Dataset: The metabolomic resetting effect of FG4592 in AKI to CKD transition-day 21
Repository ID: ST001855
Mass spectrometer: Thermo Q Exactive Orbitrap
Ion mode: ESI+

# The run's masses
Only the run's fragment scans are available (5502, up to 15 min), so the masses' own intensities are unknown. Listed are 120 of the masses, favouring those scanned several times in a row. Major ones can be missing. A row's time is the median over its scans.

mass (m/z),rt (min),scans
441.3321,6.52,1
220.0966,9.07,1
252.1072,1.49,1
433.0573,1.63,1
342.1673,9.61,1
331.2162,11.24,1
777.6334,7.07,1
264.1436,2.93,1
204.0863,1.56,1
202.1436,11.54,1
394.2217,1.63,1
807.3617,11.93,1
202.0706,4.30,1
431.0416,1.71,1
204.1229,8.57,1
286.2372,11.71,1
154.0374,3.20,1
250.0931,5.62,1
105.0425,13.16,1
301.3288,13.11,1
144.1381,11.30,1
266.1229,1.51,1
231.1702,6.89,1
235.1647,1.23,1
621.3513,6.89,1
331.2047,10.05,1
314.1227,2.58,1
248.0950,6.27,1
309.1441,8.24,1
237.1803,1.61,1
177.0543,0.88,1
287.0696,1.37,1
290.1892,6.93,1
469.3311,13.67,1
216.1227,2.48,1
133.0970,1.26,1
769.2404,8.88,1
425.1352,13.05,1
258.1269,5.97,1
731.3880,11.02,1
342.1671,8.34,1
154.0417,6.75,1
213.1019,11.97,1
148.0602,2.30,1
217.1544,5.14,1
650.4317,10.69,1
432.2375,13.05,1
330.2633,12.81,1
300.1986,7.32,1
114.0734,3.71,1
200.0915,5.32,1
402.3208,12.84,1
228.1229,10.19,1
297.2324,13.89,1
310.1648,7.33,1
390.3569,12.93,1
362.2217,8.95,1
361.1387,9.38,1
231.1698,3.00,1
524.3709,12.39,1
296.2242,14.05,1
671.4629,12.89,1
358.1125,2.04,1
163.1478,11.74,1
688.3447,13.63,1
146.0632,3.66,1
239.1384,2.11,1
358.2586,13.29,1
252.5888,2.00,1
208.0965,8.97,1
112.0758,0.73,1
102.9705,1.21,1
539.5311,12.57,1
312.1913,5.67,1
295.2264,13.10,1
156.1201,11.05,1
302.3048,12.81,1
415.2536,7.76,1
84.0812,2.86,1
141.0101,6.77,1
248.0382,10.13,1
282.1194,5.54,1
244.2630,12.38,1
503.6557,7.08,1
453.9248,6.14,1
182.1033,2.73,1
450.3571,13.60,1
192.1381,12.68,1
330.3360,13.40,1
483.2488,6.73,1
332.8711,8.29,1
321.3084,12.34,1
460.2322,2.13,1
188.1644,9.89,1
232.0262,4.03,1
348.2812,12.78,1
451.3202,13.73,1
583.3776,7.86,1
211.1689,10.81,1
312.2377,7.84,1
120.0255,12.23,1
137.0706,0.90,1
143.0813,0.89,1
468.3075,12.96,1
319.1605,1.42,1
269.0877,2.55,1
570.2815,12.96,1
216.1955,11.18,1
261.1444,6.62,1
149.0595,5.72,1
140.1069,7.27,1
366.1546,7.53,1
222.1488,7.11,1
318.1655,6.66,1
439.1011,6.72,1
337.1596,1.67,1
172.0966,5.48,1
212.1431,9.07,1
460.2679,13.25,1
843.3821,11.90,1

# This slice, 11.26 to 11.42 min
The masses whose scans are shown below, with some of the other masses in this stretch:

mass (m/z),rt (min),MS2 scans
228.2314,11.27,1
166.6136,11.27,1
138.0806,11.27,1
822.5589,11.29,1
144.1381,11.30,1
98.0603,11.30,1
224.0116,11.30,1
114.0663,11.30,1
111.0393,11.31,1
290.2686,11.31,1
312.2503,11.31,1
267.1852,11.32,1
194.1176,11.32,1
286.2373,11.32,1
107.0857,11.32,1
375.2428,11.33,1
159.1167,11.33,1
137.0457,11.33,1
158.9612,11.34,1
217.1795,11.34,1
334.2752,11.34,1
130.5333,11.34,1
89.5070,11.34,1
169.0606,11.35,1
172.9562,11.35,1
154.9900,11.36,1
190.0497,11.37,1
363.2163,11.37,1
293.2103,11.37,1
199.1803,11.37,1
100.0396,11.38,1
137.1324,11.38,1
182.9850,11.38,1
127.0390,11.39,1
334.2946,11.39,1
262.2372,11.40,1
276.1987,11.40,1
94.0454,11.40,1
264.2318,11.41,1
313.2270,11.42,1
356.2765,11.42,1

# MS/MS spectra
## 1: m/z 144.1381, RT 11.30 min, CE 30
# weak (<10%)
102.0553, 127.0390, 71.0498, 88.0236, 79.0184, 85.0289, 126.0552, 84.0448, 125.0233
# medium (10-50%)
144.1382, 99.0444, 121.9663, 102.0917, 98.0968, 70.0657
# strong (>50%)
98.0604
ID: C8H18NO+; most likely C8H17NO as [M+H]+. No structure assigned. Some main peaks are unassigned, so the spectrum may be mixed. The spectrum may be mixed.

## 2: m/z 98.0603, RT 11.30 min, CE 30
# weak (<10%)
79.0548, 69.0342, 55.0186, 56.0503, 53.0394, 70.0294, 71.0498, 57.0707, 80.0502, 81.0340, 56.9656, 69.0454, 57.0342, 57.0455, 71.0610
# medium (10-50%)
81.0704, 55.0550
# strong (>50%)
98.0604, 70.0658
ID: Ion formula probably C5H8NO+. The spectrum may be mixed.
Peaks:
98.0604 = C5H8NO+ (precursor)
81.0340 = C5H5O+ (NH3 lost)
80.0502 = C5H6N+ (H2O lost)
71.0498 = C4H7O+ (HCN lost)
70.0658 = C4H8N+ (CO lost)
70.0294 = C3H4NO+ (C2H4 lost)
69.0342 = C4H5O+ (CH3N lost)
57.0342 = C3H5O+ (C2H3N lost)
56.0503 = C3H6N+ (C2H2O lost)
55.0550 = C4H7+ (HNCO lost)
55.0186 = C3H3O+ (C2H5N lost)
53.0394 = C4H5+ (CH3NO lost)

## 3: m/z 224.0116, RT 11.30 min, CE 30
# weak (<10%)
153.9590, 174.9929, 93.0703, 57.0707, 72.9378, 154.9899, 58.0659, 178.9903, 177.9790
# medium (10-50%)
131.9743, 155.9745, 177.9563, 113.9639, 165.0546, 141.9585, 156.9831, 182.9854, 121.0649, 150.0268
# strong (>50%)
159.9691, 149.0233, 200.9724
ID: No formula scored well. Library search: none. The spectrum may be mixed.

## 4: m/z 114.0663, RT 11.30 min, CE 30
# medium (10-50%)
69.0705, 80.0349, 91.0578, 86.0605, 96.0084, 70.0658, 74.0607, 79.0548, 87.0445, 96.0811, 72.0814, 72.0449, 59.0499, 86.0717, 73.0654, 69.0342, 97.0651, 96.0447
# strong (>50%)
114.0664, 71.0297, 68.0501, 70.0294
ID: Ion formula probably C4H8N3O+. The call may need more than this one scan. The spectrum may be mixed.

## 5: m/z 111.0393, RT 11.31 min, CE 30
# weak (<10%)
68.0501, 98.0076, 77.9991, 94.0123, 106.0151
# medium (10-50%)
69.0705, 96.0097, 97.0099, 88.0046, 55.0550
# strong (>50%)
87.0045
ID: No formula scored well. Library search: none. The spectrum may be mixed.

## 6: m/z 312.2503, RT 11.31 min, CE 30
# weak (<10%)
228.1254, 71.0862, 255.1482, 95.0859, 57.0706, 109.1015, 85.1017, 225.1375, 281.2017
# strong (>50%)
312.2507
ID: Ion formula C16H35NNaO3+; adduct and structure open. Another ion of the same compound would help confirm this.

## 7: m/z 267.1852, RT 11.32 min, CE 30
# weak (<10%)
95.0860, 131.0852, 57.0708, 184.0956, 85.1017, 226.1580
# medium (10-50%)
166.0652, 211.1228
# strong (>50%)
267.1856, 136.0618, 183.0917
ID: Ion formula probably C18H23N2+.
Peaks:
267.1856 = C18H23N2+ (precursor)
211.1228 = C14H15N2+ (C4H8 lost)
183.0917 = C12H11N2+ (C6H12 lost)
166.0652 = C12H8N+
131.0852 = C10H11+
95.0860 = C7H11+
Chance of each structure for C18H22N2 [M+H]+:
CC(C)CC(C)N=C1C=CC(=Nc2ccccc2)C=C1: 20%
other: 80%

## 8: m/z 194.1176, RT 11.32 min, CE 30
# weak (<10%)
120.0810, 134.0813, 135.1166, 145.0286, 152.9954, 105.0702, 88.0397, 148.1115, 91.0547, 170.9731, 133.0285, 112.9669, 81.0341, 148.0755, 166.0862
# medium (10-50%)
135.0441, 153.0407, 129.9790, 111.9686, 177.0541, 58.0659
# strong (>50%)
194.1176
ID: Ion formula probably C11H16NO2+.

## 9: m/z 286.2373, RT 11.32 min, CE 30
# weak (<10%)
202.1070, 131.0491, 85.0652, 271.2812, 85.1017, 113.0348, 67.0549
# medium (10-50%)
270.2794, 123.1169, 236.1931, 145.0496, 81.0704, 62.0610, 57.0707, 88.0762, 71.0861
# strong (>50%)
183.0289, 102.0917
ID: Ion formula probably C16H32NO3+. The call may need more than this one scan.
Peaks:
123.1169 = C9H15+
102.0917 = C5H12NO+
88.0762 = C4H10NO+
85.0652 = C5H9O+
81.0704 = C6H9+
71.0861 = C5H11+
62.0610 = C2H8NO+
57.0707 = C4H9+
Chance of each structure for C16H31NO3 [M+H]+:
CC1NC(CCCCCCCCCC(=O)O)CCC1O (in silico): 13%
other: 87%

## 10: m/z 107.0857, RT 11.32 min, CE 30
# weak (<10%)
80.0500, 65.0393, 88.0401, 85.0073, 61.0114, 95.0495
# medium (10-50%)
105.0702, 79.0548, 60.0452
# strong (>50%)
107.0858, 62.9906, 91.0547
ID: Ion formula C8H11+; adduct and structure open.

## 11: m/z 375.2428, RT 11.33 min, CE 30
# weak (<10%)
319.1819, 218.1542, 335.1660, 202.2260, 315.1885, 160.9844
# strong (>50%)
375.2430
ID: Ion formula probably C25H31N2O+. A better scan would help confirm this.
Peaks:
375.2430 = C25H31N2O+ (precursor)
319.1819 = C21H23N2O+ (C4H8 lost)
218.1542 = C14H20NO+

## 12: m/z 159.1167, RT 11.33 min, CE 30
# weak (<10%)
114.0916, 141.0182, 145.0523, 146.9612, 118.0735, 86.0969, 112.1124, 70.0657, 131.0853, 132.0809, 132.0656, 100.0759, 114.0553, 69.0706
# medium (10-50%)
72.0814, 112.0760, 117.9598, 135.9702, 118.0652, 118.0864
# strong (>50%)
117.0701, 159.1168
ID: Ion formula probably C12H15+. The call may need more than this one scan. The spectrum may be mixed.
Peaks:
159.1168 = C12H15+ (precursor)
131.0853 = C10H11+ (C2H4 lost)
117.0701 = C9H9+ (C3H6 lost)

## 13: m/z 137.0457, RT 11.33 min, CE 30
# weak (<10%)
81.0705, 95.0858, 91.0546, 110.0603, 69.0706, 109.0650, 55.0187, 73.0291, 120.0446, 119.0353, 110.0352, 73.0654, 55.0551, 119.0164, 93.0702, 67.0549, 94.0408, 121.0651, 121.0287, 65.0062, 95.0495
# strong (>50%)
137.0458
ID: Ion formula C5H5N4O+; adduct and structure open.

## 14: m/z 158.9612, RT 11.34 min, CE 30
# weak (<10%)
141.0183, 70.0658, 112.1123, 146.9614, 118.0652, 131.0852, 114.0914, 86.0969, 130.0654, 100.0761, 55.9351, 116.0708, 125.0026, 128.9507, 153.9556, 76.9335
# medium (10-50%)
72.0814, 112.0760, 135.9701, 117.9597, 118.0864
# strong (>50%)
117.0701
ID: No formula scored well. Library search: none. The spectrum may be mixed.

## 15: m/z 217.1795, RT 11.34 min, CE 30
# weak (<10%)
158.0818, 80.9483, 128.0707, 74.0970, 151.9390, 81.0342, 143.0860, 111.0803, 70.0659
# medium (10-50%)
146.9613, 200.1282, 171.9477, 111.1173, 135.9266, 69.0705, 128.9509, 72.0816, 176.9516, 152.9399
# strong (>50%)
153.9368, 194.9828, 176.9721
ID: C12H25O3+; most likely C12H24O3 as [M+H]+. No structure assigned. Some main peaks are unassigned, so the spectrum may be mixed.

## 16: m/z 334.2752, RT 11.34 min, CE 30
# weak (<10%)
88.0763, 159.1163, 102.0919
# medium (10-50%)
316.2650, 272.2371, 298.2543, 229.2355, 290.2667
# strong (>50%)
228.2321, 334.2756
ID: Ion formula probably C21H36NO2+.
Peaks:
334.2756 = C21H36NO2+ (precursor)
316.2650 = C21H34NO+ (H2O lost)
298.2543 = C21H32N+ (2 H2O lost)
272.2371 = C19H30N+ (C2H6O2 lost)
228.2321 = C14H30NO+
88.0763 = C4H10NO+

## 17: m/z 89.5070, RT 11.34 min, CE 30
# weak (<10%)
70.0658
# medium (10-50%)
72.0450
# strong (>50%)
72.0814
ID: No formula scored well. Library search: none. The spectrum may be mixed.

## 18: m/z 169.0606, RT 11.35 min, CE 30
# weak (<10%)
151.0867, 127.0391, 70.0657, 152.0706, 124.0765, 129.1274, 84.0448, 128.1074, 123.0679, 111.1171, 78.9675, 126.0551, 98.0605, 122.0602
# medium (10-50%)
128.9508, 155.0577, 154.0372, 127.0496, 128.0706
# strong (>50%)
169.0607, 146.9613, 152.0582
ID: C7H9N2O3+; most likely C7H8N2O3 as [M+H]+. No structure assigned.

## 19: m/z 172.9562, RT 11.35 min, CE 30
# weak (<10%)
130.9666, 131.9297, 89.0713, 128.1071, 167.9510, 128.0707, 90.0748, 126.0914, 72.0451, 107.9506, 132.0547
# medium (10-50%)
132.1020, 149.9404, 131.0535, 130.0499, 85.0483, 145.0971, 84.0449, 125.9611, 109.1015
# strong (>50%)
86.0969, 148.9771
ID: No formula scored well. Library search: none.

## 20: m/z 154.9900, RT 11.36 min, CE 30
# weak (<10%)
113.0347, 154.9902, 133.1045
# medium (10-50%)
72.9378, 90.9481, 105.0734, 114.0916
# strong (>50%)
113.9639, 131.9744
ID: Reads as inorganic or metal-containing ion.

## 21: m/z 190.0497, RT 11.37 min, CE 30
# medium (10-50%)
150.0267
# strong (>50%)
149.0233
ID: Ion formula probably C10H8NO3+.
Peaks:
149.0233 = C8H5O3+ (C2H3N lost)

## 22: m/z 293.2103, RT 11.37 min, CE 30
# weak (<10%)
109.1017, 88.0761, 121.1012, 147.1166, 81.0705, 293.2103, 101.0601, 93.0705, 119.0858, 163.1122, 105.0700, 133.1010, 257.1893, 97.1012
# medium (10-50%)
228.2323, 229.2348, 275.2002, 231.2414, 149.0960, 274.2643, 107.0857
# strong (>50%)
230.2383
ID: Ion formula probably C18H29O3+.

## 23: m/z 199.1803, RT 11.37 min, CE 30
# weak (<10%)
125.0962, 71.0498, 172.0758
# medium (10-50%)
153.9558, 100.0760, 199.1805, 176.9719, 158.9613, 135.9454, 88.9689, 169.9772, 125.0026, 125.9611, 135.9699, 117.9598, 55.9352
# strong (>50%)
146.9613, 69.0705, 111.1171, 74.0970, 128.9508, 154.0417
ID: C11H23N2O+; most likely C11H22N2O as [M+H]+. No structure assigned. Some main peaks are unassigned, so the spectrum may be mixed. The spectrum may be mixed.

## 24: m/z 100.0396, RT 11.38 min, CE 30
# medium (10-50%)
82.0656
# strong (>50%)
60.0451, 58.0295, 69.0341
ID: C4H6NO2+; most likely C4H5NO2 as [M+H]+. No structure assigned. The spectrum may be mixed.
Peaks:
58.0295 = C2H4NO+ (C2H2O lost)

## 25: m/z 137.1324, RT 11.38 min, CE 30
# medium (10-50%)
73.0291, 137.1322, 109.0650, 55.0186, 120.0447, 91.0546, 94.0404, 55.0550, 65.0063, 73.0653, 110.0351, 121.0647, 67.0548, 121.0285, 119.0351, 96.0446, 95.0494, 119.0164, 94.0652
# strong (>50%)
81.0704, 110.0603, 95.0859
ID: Ion formula C10H17+; adduct and structure open. The spectrum may be mixed.

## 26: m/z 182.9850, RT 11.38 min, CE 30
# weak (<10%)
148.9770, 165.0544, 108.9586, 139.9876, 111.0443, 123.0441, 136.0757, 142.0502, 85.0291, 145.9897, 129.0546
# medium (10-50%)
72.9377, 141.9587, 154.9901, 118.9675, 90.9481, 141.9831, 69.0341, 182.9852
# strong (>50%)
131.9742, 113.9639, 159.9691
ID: Reads as inorganic or metal-containing ion. A better scan would help confirm this.

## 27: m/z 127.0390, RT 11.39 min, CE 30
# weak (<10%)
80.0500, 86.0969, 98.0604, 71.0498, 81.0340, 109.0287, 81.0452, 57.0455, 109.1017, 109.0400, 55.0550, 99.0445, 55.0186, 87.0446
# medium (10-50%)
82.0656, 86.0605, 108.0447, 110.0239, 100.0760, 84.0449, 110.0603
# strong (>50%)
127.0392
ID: Precursor loses H2O to 109.0287, CO to 99.0445, CH2O2 to 81.0340. By mass alone: 109.0287 C6H5O2+, 99.0445 C5H7O2+, 87.0446 C4H7O2+, 81.0452 C4H5N2+, 81.0340 C5H5O+, 71.0498 C4H7O+. No formula scored well. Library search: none.

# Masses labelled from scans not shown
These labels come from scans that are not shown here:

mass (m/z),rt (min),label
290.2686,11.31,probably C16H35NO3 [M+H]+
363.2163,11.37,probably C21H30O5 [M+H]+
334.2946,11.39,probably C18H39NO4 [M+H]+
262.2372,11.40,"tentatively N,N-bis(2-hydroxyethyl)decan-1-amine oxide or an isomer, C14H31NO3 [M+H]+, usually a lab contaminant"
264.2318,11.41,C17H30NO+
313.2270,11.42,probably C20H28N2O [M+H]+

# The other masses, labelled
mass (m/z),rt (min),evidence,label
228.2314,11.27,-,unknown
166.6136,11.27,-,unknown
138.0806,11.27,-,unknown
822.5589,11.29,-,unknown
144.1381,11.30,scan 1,probably C8H17NO [M+H]+ (the spectrum may be mixed)
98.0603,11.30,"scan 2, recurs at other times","tentatively C5H8NO+ (the spectrum may be mixed) (perhaps background, or a peak's tail)"
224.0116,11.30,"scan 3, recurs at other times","unknown (perhaps background, or a peak's tail)"
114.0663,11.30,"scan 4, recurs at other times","tentatively C4H8N3O+ (the spectrum may be mixed) (perhaps background, or a peak's tail)"
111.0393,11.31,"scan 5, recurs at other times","unknown (perhaps background, or a peak's tail)"
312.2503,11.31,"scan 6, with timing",probably [M+Na]+ of the molecule that gives 290.2686 (C16H35NO3)
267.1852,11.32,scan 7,tentatively C18H23N2+
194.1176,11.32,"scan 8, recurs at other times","tentatively C11H16NO2+ (perhaps background, or a peak's tail)"
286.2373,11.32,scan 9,tentatively C16H32NO3+
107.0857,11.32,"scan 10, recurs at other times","probably C8H11+ (perhaps background, or a peak's tail)"
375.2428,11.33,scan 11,tentatively C25H31N2O+
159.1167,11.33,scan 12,tentatively C12H15+ (the spectrum may be mixed)
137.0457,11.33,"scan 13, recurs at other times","probably C5H5N4O+ (perhaps background, or a peak's tail)"
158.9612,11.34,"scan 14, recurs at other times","unknown (perhaps background, or a peak's tail)"
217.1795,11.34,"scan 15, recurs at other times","probably C12H24O3 [M+H]+ (the spectrum may be mixed) (perhaps background, or a peak's tail)"
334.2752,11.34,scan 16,tentatively C21H36NO2+
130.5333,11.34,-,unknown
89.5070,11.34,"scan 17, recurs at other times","unknown (perhaps background, or a peak's tail)"
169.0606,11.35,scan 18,probably C7H8N2O3 [M+H]+
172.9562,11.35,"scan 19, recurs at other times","unknown (perhaps background, or a peak's tail)"
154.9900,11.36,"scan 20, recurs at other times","probably an inorganic or metal-containing ion (perhaps background, or a peak's tail)"
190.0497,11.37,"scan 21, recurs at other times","tentatively C10H8NO3+ (perhaps background, or a peak's tail)"
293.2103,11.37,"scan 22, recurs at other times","tentatively C18H29O3+ (perhaps background, or a peak's tail)"
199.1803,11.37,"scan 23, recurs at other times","probably C11H22N2O [M+H]+ (the spectrum may be mixed) (perhaps background, or a peak's tail)"
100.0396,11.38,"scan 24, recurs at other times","probably C4H5NO2 [M+H]+ (the spectrum may be mixed) (perhaps background, or a peak's tail)"
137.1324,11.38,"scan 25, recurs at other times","probably C10H17+ (the spectrum may be mixed) (perhaps background, or a peak's tail)"
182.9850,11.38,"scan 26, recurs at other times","probably an inorganic or metal-containing ion (perhaps background, or a peak's tail)"
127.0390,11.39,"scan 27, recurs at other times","unknown (perhaps background, or a peak's tail)"
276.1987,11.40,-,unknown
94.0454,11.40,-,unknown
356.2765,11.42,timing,probably [M+Na]+ of the molecule that gives 334.2946 (C18H39NO4)

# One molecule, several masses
- At 11.31 min, 2 masses probably come from one molecule, C16H35NO3: 290.2686 [M+H]+ and 312.2503 [M+Na]+.
- At 11.39 min, 2 masses probably come from one molecule, C18H39NO4: 334.2946 [M+H]+ and 356.2765 [M+Na]+.